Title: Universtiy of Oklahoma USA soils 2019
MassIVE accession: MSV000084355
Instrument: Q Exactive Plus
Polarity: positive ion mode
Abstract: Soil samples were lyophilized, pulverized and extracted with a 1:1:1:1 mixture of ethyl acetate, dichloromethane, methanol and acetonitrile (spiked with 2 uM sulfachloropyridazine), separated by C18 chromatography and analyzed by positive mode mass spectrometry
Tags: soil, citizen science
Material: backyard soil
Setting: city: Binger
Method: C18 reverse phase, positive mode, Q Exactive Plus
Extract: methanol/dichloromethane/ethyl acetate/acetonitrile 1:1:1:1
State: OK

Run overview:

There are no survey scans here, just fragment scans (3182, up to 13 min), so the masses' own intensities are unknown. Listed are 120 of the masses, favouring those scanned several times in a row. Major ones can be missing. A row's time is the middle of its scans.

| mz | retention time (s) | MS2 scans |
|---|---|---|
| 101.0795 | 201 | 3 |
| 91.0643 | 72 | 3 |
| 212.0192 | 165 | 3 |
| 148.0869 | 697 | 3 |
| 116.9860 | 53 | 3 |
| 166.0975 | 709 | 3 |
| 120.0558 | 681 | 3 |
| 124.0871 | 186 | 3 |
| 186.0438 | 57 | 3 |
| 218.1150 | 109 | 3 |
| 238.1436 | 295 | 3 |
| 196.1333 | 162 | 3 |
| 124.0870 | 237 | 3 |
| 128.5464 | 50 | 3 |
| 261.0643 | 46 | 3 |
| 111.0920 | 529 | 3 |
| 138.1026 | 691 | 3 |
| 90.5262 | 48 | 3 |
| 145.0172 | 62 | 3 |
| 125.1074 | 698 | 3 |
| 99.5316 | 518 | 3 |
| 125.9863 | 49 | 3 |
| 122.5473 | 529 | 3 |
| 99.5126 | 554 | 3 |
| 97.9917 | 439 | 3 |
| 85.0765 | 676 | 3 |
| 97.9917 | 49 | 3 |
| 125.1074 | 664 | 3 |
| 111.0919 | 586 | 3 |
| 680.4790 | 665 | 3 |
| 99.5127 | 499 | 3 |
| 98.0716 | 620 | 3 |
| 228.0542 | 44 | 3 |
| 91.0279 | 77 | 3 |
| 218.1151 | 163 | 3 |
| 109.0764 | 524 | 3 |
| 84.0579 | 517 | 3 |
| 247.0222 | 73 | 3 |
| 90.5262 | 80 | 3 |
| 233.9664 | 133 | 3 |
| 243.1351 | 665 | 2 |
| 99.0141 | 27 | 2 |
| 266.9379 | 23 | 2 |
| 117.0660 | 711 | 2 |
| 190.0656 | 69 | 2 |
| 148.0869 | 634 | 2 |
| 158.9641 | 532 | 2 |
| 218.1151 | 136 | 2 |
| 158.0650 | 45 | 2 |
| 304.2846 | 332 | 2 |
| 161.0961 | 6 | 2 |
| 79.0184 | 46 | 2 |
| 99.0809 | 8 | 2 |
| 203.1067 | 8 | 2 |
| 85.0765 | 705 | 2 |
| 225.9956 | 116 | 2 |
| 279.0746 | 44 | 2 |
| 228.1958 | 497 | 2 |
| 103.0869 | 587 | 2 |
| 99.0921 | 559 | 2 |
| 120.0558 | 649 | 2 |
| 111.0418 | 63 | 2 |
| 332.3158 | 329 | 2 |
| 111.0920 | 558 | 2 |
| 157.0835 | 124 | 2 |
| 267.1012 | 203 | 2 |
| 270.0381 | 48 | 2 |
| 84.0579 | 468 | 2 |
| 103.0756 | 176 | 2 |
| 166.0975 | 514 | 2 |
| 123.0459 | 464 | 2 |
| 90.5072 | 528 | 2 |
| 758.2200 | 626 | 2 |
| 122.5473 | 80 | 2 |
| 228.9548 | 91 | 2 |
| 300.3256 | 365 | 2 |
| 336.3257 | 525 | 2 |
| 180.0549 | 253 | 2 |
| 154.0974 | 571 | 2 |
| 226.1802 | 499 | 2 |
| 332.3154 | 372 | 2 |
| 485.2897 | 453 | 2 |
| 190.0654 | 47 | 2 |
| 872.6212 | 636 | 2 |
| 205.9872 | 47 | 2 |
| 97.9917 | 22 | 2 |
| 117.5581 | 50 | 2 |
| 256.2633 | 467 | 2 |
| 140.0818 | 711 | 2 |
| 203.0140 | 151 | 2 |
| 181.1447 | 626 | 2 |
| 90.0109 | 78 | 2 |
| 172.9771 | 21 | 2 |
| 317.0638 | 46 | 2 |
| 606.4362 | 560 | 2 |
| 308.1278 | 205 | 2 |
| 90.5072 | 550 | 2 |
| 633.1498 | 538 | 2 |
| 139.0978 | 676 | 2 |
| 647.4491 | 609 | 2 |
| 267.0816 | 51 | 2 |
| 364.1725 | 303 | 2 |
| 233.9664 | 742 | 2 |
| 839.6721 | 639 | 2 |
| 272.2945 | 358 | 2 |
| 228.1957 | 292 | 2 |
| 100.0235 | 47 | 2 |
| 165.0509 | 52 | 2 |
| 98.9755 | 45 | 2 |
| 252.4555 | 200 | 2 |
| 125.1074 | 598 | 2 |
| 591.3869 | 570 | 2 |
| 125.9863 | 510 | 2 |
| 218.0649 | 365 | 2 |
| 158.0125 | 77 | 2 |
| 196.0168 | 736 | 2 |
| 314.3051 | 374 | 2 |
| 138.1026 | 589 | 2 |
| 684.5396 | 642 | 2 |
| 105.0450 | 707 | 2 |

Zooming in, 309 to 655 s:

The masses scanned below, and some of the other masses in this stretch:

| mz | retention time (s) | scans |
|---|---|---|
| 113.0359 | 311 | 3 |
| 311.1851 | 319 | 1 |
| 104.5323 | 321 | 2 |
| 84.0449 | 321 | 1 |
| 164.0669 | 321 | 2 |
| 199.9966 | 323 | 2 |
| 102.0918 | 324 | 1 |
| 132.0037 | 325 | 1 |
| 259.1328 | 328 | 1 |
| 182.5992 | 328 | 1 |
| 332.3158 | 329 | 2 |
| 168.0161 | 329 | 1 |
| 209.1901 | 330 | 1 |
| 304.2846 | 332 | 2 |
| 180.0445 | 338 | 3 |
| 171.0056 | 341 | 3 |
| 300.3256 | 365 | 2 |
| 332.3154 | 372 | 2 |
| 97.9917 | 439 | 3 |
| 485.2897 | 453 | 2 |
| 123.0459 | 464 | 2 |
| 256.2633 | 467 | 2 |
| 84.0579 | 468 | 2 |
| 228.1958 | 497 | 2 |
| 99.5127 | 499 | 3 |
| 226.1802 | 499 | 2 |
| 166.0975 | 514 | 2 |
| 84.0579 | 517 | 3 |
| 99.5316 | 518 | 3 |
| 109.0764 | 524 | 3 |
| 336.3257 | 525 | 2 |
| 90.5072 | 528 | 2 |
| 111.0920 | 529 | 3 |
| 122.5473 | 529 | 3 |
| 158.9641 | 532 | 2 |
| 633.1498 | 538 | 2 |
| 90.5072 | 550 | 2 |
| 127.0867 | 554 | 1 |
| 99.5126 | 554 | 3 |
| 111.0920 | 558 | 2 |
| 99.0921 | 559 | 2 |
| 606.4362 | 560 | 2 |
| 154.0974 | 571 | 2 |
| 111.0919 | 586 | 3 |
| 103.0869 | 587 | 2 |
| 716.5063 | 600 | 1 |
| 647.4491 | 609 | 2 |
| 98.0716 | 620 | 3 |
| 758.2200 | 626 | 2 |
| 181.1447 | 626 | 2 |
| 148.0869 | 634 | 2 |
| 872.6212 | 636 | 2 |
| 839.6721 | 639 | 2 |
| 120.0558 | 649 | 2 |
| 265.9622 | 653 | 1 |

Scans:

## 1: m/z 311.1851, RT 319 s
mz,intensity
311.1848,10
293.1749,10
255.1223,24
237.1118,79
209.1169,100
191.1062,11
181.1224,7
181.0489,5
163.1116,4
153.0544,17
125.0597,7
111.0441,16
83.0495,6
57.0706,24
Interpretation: Likely formula C17H26O5 ([M+H]+, ion C17H27O5+). (p = 0.90).
Fragment ions: 311.1848 C17H27O5+ precursor; 293.1749 C17H25O4+ loss of H2O; 255.1223 C13H19O5+ loss of C4H8; 237.1118 C13H17O4+ loss of C4H10O; 209.1169 C12H17O3+ loss of C5H10O2; 191.1062 C12H15O2+ loss of C5H12O3; 181.1224 C11H17O2+ loss of C6H10O3; 181.0489 C9H9O4+ loss of C8H18O; 163.1116 C11H15O+ loss of C6H12O4; 153.0544 C8H9O3+ loss of C9H18O2; 125.0597 C7H9O2+ loss of C10H18O3; 111.0441 C6H7O2+; 83.0495 C5H7O+; 57.0706 C4H9+

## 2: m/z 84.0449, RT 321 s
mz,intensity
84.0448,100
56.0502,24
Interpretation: Likely formula C4H5NO ([M+H]+, ion C4H6NO+). This scan alone may not settle the call. (p = 0.80).
Fragment ions: 84.0448 C4H6NO+ precursor; 56.0502 C3H6N+ loss of CO

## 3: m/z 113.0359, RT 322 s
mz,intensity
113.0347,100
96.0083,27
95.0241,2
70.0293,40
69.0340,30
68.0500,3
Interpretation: [M+H]+ of C4H4N2O2; best candidate, uncertain: Uracil, O=c1cc[nH]c(=O)[nH]1. (p = 0.52).
Ranked candidates for C4H4N2O2 [M+H]+: Uracil, O=c1cc[nH]c(=O)[nH]1: 0.52; not listed: 0.48
Fragment ions: 113.0347 C4H5N2O2+ precursor; 96.0083 C4H2NO2+ loss of NH3; 95.0241 C4H3N2O+ loss of H2O; 70.0293 C3H4NO+ loss of HNCO

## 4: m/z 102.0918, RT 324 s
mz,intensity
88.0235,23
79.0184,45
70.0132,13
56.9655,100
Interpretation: Best ion formula, uncertain: C5H12NO+. This spectrum alone may not be enough to confirm it. Some main peaks are unassigned, so the spectrum may be mixed.

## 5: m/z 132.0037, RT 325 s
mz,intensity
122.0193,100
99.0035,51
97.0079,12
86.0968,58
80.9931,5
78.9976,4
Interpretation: Probably not a sample metabolite as such: magnesium adduct ion, MgC4H5O2Na+. (p = 0.94)

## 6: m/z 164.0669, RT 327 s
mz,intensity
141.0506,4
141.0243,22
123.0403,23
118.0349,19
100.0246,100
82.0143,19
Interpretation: Probably not a sample metabolite as such: magnesium adduct ion, MgC6H10N3O+. (p = 0.56)

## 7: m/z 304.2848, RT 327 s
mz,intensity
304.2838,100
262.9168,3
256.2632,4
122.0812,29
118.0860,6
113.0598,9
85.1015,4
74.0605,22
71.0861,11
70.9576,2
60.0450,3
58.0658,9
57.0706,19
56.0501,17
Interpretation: Likely formula C17H37NO3 ([M+H]+, ion C17H38NO3+). (p = 0.82).
Ranked candidates for C17H37NO3 [M+H]+: N,N-bis(2-hydroxyethyl)tridecan-1-amine oxide, CCCCCCCCCCCCC[N+]([O-])(CCO)CCO: 0.49; not listed: 0.51
Fragment ions: 304.2838 C17H38NO3+ precursor; 256.2632 C16H34NO+ loss of CH4O2; 122.0812 C4H12NO3+ loss of C13H26; 118.0860 C5H12NO2+ loss of C12H26O; 113.0598 C6H9O2+; 85.1015 C6H13+; 74.0605 C3H8NO+; 71.0861 C5H11+; 60.0450 C2H6NO+; 58.0658 C3H8N+; 57.0706 C4H9+; 56.0501 C3H6N+

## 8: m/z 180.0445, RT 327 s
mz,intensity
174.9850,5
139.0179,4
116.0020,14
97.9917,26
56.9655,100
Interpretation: Probably not a sample metabolite as such: calcium adduct ion, CaC6H10N3O+. (p = 0.59)

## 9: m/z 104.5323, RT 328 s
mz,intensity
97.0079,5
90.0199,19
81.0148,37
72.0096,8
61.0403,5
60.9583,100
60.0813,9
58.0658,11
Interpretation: No confident formula. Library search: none.

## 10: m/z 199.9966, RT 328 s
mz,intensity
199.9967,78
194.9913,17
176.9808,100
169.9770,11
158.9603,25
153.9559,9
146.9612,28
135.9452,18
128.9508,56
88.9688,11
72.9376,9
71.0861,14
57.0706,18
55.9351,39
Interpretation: Likely inorganic or metal-containing ion. (p = 0.80)

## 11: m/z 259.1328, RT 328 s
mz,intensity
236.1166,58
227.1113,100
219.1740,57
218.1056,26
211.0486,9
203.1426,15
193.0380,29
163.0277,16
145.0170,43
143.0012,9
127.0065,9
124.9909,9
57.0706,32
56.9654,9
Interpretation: Best ion formula, uncertain: C16H19O3+. This spectrum alone may not be enough to confirm it. Some main peaks are unassigned, so the spectrum may be mixed.

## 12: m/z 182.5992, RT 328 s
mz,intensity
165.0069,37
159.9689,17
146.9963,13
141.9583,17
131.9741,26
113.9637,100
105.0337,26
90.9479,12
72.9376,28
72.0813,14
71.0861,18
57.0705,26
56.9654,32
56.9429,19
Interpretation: No confident formula. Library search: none.

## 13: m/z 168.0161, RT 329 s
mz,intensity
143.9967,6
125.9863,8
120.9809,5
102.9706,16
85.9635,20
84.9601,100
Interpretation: Likely inorganic or metal-containing ion. (p = 0.80)

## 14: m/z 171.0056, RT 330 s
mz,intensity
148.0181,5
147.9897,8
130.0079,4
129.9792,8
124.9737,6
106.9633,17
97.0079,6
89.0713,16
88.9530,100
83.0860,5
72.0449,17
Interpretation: No confident formula. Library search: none.

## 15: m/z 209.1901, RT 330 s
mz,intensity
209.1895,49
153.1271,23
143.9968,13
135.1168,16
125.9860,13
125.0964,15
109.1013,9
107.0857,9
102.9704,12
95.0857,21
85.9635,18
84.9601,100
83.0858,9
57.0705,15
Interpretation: Ion formula C14H25O+; adduct and structure open. Some main peaks are unassigned, so the spectrum may be mixed.

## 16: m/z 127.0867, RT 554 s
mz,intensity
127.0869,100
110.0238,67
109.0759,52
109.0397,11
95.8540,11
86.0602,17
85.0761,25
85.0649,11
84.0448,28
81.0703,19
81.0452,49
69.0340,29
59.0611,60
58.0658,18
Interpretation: Likely formula C6H10N2O ([M+H]+, ion C6H11N2O+). (p = 0.77).
Fragment ions: 127.0869 C6H11N2O+ precursor; 109.0759 C6H9N2+ loss of H2O; 86.0602 C4H8NO+ loss of C2H3N; 85.0761 C4H9N2+ loss of C2H2O; 85.0649 C5H9O+ loss of CH2N2; 84.0448 C4H6NO+ loss of C2H5N; 81.0452 C4H5N2+ loss of C2H6O; 69.0340 C4H5O+ loss of C2H6N2; 59.0611 C2H7N2+ loss of C4H4O; 58.0658 C3H8N+ loss of C3H3NO

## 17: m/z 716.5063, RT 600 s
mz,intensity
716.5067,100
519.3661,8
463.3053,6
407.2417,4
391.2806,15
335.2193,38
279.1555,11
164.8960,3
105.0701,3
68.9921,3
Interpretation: Small ions: 105.0701 C8H9+. Formula candidates: C40H71NNaO8+, score 0.12. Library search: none.

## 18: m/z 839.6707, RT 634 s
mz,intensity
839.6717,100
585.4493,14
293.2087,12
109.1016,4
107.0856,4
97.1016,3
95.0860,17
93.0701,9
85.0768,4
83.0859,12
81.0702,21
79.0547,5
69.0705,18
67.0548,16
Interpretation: Small ions: 109.1016 C8H13+, 107.0856 C8H11+, 97.1016 C7H13+, 95.0860 C7H11+, 93.0701 C7H9+, 85.0768 C4H9N2+, 83.0859 C6H11+, 81.0702 C6H9+, 79.0547 C6H7+, 69.0705 C5H9+, 67.0548 C5H7+. No confident formula. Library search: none.

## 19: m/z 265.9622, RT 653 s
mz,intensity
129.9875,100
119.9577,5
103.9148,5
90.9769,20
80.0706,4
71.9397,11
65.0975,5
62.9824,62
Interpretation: Likely inorganic or metal-containing ion. (p = 0.80)

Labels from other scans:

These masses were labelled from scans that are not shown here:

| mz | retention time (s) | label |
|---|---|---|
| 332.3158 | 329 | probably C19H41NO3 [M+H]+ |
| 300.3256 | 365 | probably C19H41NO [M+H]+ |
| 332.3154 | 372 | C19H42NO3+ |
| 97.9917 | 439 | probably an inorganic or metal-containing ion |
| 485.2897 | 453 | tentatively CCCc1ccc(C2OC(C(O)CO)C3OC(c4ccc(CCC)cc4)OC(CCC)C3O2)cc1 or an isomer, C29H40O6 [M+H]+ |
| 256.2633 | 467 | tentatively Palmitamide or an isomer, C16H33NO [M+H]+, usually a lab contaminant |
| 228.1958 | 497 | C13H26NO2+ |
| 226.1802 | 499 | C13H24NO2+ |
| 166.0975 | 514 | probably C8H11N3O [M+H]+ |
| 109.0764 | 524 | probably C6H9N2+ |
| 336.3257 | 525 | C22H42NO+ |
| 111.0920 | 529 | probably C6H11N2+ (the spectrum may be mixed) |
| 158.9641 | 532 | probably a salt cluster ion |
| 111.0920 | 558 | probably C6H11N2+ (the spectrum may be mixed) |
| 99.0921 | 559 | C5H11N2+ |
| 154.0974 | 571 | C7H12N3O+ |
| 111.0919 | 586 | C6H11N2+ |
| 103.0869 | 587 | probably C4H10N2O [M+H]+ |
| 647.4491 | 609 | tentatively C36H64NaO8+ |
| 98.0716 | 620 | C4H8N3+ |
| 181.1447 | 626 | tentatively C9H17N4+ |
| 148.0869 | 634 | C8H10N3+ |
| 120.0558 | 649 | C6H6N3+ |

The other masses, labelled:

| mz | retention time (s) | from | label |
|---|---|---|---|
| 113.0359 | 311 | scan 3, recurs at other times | tentatively Uracil, C4H4N2O2 [M+H]+ (perhaps background, or a peak's tail) |
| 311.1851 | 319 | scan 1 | probably C17H26O5 [M+H]+ |
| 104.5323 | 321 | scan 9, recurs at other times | unlabelled (perhaps background, or a peak's tail) |
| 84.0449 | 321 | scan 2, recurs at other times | probably C4H5NO [M+H]+ (perhaps background, or a peak's tail) |
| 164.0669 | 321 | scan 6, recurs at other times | probably a magnesium adduct ion (perhaps background, or a peak's tail) |
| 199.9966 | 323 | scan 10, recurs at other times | probably an inorganic or metal-containing ion (perhaps background, or a peak's tail) |
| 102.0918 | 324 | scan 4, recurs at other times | tentatively C5H12NO+ (the spectrum may be mixed) (perhaps background, or a peak's tail) |
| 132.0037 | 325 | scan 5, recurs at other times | probably a magnesium adduct ion (perhaps background, or a peak's tail) |
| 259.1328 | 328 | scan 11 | tentatively C16H19O3+ (the spectrum may be mixed) |
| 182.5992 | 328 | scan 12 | unlabelled |
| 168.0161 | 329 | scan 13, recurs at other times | probably an inorganic or metal-containing ion (perhaps background, or a peak's tail) |
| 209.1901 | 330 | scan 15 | probably C14H25O+ (the spectrum may be mixed) |
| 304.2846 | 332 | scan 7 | probably C17H37NO3 [M+H]+ |
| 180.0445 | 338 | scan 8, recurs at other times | probably a calcium adduct ion (perhaps background, or a peak's tail) |
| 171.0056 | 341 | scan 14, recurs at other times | unlabelled (perhaps background, or a peak's tail) |
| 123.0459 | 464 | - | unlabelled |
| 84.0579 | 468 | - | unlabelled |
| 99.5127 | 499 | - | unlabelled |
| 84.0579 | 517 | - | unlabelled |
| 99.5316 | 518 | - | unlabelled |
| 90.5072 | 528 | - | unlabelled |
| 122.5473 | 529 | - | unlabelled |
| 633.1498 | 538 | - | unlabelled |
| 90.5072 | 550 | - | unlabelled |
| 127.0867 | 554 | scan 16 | probably C6H10N2O [M+H]+ |
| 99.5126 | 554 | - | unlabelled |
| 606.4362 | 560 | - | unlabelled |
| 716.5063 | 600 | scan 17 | unlabelled |
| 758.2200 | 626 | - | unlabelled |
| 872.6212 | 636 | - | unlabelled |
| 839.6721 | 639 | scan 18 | unlabelled |
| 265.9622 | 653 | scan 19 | probably an inorganic or metal-containing ion |